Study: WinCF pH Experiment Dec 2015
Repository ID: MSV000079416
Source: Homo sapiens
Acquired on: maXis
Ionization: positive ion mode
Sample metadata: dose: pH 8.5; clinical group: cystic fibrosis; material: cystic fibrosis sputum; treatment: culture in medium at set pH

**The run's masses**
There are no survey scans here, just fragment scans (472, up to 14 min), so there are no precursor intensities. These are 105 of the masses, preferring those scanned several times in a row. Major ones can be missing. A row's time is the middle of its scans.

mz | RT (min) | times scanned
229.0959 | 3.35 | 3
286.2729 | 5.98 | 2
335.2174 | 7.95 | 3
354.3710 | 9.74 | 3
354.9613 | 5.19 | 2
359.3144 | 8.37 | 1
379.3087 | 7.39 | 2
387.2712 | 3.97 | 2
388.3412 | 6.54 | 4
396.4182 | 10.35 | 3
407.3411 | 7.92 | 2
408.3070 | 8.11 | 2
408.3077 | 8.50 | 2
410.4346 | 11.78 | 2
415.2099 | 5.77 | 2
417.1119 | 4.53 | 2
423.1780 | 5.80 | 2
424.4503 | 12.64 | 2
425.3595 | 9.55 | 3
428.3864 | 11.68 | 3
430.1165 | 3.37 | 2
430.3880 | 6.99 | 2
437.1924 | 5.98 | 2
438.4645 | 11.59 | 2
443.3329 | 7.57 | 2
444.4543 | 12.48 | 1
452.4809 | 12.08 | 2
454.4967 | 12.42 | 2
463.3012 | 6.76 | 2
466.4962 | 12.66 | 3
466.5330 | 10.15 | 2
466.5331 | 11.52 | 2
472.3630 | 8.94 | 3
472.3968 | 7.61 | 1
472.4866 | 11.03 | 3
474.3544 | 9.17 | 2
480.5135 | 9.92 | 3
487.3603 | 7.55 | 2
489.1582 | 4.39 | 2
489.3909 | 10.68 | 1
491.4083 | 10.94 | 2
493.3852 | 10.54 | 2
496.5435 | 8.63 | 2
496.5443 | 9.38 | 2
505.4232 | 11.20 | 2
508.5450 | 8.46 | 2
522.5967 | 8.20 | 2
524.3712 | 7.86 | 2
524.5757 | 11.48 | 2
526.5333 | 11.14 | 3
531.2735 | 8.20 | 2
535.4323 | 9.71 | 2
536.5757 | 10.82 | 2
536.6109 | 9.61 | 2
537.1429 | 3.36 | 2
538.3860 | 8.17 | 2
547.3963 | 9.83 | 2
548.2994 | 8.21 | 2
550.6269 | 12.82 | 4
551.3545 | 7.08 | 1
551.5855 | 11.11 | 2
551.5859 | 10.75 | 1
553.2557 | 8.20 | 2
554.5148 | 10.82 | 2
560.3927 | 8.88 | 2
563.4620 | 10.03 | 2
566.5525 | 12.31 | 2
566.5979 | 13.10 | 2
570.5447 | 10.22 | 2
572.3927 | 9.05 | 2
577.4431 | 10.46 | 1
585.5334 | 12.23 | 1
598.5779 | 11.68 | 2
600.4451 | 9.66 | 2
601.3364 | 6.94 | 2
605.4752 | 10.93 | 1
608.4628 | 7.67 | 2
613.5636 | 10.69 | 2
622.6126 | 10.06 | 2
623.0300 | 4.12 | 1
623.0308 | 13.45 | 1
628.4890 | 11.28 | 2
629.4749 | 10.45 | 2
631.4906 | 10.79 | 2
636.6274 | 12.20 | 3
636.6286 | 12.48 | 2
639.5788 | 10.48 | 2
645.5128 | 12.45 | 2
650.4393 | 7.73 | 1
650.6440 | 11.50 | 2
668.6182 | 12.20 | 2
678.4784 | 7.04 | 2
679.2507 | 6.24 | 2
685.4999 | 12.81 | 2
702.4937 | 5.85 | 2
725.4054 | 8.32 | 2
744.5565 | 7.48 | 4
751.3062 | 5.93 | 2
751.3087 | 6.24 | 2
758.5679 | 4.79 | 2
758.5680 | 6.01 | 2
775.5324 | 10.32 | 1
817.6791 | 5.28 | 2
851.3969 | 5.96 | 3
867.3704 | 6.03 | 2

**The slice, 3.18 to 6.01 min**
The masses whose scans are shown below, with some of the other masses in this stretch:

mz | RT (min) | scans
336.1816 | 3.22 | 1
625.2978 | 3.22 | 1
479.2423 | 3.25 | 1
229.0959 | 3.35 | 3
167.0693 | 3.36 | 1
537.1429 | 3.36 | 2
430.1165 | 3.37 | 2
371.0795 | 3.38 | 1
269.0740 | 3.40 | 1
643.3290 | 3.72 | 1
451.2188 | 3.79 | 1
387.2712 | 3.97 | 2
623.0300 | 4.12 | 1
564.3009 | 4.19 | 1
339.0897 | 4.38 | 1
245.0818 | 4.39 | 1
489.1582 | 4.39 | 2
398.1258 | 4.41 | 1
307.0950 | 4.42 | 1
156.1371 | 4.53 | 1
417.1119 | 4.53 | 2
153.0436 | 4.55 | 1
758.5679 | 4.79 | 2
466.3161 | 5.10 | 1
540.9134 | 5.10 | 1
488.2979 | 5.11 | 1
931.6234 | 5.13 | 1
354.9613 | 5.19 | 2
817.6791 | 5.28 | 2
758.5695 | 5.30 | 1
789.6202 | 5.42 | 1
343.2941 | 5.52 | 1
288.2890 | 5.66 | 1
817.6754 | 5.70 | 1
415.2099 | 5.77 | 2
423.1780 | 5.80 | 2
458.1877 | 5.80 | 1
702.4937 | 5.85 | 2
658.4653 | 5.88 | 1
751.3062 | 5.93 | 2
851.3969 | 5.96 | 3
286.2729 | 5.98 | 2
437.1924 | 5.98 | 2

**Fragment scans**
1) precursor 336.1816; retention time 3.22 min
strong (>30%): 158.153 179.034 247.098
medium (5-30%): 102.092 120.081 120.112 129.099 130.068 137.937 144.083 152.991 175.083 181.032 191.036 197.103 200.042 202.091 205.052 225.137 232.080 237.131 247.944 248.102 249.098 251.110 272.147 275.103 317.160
Tentatively Hydroxychloroquine, CCN(CCO)CCCC(C)Nc1ccnc2cc(Cl)ccc12 (C18H26ClN3O, [M+H]+).

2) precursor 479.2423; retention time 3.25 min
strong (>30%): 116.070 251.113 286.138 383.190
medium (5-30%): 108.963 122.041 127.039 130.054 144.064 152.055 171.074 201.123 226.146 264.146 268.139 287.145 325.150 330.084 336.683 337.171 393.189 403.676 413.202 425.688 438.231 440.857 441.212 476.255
Fragments with one fitting formula: 144.064 C6H10NO3+, 116.070 C5H10NO2+.

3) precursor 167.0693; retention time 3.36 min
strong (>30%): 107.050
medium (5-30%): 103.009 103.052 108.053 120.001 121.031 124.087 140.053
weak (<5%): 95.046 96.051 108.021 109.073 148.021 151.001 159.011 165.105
C9H11O3+; most likely C9H10O3 as [M+H]+. No structure assigned. A better scan would help confirm this. Confidence 0.83.
Peak assignments: 107.050: C7H7O+
Chance of each structure for C9H10O3 [M+H]+: 3-(4-hydroxyphenyl)propionic acid, O=C(O)CCc1ccc(O)cc1, p=35% | something else, p=65%

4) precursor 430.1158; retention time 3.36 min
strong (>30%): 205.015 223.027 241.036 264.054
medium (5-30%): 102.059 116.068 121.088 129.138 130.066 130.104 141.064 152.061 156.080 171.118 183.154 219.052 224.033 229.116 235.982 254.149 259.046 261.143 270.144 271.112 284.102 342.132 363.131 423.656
Fragments with one fitting formula: 156.080 C11H10N+, 130.066 C9H8N+, 129.138 C7H17N2+.

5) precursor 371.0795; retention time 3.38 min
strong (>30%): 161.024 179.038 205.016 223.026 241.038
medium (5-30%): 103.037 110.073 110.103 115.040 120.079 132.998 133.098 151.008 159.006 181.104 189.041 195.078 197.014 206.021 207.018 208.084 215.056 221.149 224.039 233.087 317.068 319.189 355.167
Formula candidates: C11H16N4NaO9+ 0.08.

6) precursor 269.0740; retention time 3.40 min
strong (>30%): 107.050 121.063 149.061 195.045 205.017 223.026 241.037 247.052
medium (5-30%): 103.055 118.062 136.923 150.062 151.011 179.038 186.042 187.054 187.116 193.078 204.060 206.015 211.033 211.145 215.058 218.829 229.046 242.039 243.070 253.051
Not annotated.

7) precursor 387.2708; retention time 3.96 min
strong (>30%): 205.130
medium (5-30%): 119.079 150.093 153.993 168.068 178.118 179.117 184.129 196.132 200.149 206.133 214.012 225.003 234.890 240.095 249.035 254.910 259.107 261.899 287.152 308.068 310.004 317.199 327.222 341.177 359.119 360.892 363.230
Composition C20H36N4NaO2+; not identified further. A better scan would help confirm this. Confidence 0.96.
Peak assignments: 179.117: C10H15N2O+ | 184.129: C8H19NNaO2+ | 196.132: C11H18NO2+ | 205.130: C10H18N2NaO+

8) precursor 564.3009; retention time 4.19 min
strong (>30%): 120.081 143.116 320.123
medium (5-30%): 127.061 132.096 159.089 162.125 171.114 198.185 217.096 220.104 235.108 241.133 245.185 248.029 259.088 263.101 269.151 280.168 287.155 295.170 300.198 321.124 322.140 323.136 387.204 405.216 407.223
Ion formula probably C27H42N5O8+. Confidence 0.60.
Peak assignments: 120.081: C8H10N+ | 127.061: C4H7N4O+ | 198.185: C12H24NO+ | 217.096: C12H13N2O2+ | 220.104: C6H14N5O4+ | 235.108: C12H15N2O3+ | 241.133: C15H17N2O+ | 245.185: C12H25N2O3+ | 248.029: C10H6N3O5+ | 259.088: C5H15N4O8+ | 263.101: C13H15N2O4+ | 280.168: C19H22NO+ | 295.170: C20H23O2+ | 320.123: C15H18N3O5+ | 405.216: C25H29N2O3+

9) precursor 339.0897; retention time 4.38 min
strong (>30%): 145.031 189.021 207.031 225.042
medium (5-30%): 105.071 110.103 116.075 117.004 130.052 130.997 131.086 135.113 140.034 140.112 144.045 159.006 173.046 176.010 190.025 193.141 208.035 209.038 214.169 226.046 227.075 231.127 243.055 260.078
Fragments with one fitting formula: 140.034 C6H6NO3+, 131.086 C10H11+.

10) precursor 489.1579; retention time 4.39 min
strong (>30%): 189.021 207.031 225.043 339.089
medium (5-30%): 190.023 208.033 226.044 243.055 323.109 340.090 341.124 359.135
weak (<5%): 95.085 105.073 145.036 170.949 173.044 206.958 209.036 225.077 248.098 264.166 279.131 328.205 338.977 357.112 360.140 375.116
Likely siloxane background ion. Confidence 0.95.

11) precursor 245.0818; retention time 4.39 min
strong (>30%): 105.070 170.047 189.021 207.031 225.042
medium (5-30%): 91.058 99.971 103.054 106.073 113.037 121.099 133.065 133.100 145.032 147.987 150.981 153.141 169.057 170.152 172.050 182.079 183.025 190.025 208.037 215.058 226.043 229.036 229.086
Losses from the precursor: C4H8 to 189.021. Fragments with one fitting formula: 133.100 C10H13+, 105.070 C8H9+, 103.054 C8H7+.

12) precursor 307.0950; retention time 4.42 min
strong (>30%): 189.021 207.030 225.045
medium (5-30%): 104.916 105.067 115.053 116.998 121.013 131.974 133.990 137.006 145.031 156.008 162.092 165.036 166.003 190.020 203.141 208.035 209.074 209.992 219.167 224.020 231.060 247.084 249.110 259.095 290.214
Fragments with one fitting formula: 115.053 C9H7+.

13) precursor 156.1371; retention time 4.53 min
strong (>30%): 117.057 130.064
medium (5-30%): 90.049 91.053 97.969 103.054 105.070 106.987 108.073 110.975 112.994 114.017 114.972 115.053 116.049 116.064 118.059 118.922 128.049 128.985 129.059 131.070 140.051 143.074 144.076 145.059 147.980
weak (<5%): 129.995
Ion formula probably C9H18NO+. Much of the strong signal is not assigned to this ion.

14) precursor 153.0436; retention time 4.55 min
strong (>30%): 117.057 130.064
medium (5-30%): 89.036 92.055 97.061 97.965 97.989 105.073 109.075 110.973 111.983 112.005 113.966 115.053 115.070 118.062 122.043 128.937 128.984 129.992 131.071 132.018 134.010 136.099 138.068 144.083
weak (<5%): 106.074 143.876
Not annotated.

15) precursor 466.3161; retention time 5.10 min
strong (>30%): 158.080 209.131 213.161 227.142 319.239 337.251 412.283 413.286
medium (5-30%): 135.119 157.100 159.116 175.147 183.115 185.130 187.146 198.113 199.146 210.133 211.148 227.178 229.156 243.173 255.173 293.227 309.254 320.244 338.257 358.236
Tentative: glycocholic acid (C26H43NO6, [M+H]+), CC(CCC(=O)NCC(=O)O)C1CCC2C3C(O)CC4CC(O)CCC4(C)C3CC(O)C12C, or a close isomer. The isomer glycohyocholic acid (CC(CCC(=O)NCC(=O)O)C1CCC2C3C(O)C(O)C4CC(O)CCC4(C)C3CCC12C) fits about as well.
Peak assignments: 157.100: C12H13+ | 158.080: C7H12NO3+ | 159.116: C12H15+ | 187.146: C14H19+ | 209.131: C16H17+ | 211.148: C16H19+ | 227.142: C16H19O+ | 227.178: C17H23+ | 229.156: C16H21O+ | 319.239: C24H31+ | 337.251: C24H33O+ | 412.283: C26H38NO3+

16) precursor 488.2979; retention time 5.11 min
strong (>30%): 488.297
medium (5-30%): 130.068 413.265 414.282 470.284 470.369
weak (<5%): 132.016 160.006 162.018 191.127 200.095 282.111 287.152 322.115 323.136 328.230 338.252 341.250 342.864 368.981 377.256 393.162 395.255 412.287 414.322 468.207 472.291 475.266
Comes out with scan 15, and together they fit one molecule, C26H43NO6, as [M+H]+ there and [M+Na]+ here. So this ion is probably C26H43NNaO6+.

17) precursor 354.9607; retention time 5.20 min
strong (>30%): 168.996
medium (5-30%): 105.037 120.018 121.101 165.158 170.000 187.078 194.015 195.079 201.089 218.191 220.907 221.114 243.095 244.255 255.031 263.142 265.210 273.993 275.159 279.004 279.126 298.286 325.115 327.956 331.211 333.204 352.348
Fragments with one fitting formula: 121.101 C9H13+.

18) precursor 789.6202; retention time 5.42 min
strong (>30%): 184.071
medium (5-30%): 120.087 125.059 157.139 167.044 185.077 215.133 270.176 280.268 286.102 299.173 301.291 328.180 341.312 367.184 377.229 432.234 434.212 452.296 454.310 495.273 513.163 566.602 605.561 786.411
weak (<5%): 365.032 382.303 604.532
Ion formula probably C44H87NO8P+. The selected precursor is its M+1 isotope peak. Confidence 0.55.

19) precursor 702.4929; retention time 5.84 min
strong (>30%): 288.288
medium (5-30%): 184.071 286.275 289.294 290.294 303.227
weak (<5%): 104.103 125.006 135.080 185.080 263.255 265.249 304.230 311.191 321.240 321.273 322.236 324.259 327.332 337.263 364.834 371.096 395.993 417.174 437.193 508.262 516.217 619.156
Ion formula probably C41H68NO8+. A better scan would help confirm this. Confidence 0.62.
Peak assignments: 286.275: C17H36NO2+ | 288.288: C17H38NO2+

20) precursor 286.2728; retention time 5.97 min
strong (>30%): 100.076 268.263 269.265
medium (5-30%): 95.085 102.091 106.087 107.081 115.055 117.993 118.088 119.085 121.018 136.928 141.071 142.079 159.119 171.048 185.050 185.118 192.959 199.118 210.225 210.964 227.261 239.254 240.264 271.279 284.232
Tentatively the lipid SPB 17:1;O2 (C17H35NO2, [M+H]+).

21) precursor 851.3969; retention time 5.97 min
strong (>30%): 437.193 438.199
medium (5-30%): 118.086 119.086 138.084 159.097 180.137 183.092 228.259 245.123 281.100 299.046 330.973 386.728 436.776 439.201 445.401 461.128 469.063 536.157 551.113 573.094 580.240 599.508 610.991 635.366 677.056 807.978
Ion formula probably C48H60NaO12+. A better scan would help confirm this. Confidence 0.67.
Peak assignments: 119.086: C9H11+

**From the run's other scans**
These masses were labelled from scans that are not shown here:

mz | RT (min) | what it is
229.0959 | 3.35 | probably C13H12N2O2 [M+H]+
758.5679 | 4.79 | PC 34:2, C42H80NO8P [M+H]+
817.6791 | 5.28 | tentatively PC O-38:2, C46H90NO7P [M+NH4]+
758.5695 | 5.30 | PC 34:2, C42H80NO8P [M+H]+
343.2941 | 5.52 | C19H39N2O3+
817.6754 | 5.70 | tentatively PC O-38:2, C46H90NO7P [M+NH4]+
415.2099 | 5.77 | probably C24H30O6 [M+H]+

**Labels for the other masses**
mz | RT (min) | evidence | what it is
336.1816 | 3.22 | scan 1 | tentatively Hydroxychloroquine, C18H26ClN3O [M+H]+
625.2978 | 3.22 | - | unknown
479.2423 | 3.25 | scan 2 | unknown
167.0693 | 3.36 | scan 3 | probably C9H10O3 [M+H]+
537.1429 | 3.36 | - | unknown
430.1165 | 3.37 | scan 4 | unknown
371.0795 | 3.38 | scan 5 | unknown
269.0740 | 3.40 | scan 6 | unknown
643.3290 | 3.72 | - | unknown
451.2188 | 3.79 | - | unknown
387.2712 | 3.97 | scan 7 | probably C20H36N4NaO2+
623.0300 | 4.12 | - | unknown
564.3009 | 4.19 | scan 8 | tentatively C27H42N5O8+
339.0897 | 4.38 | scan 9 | unknown
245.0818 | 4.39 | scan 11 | unknown
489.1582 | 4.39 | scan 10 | probably a siloxane background ion
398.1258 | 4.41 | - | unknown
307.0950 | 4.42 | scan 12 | unknown
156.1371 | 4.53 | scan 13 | tentatively C9H18NO+ (the spectrum may be mixed)
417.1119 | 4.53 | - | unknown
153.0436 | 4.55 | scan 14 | unknown
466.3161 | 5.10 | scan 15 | tentatively glycocholic acid or an isomer, C26H43NO6 [M+H]+
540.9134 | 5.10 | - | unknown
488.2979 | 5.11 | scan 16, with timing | probably [M+Na]+ of the molecule that gives 466.3161 (tentatively glycocholic acid or an isomer)
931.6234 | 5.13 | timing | probably [2M+H]+ of the molecule that gives 466.3161 (tentatively glycocholic acid or an isomer)
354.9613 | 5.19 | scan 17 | unknown
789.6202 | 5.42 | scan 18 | perhaps an isotope peak of C44H87NO8P+
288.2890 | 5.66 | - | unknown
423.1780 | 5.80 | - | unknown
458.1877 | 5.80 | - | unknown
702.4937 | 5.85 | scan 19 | tentatively C41H68NO8+
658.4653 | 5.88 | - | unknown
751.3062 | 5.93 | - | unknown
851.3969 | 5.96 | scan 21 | tentatively C48H60NaO12+
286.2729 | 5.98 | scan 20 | tentatively SPB 17:1;O2, C17H35NO2 [M+H]+
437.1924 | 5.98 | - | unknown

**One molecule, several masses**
- At 5.10 min, 3 masses probably come from one molecule, tentatively glycocholic acid or an isomer (C26H43NO6): 466.3161 [M+H]+, 488.2979 [M+Na]+ and 931.6234 [2M+H]+.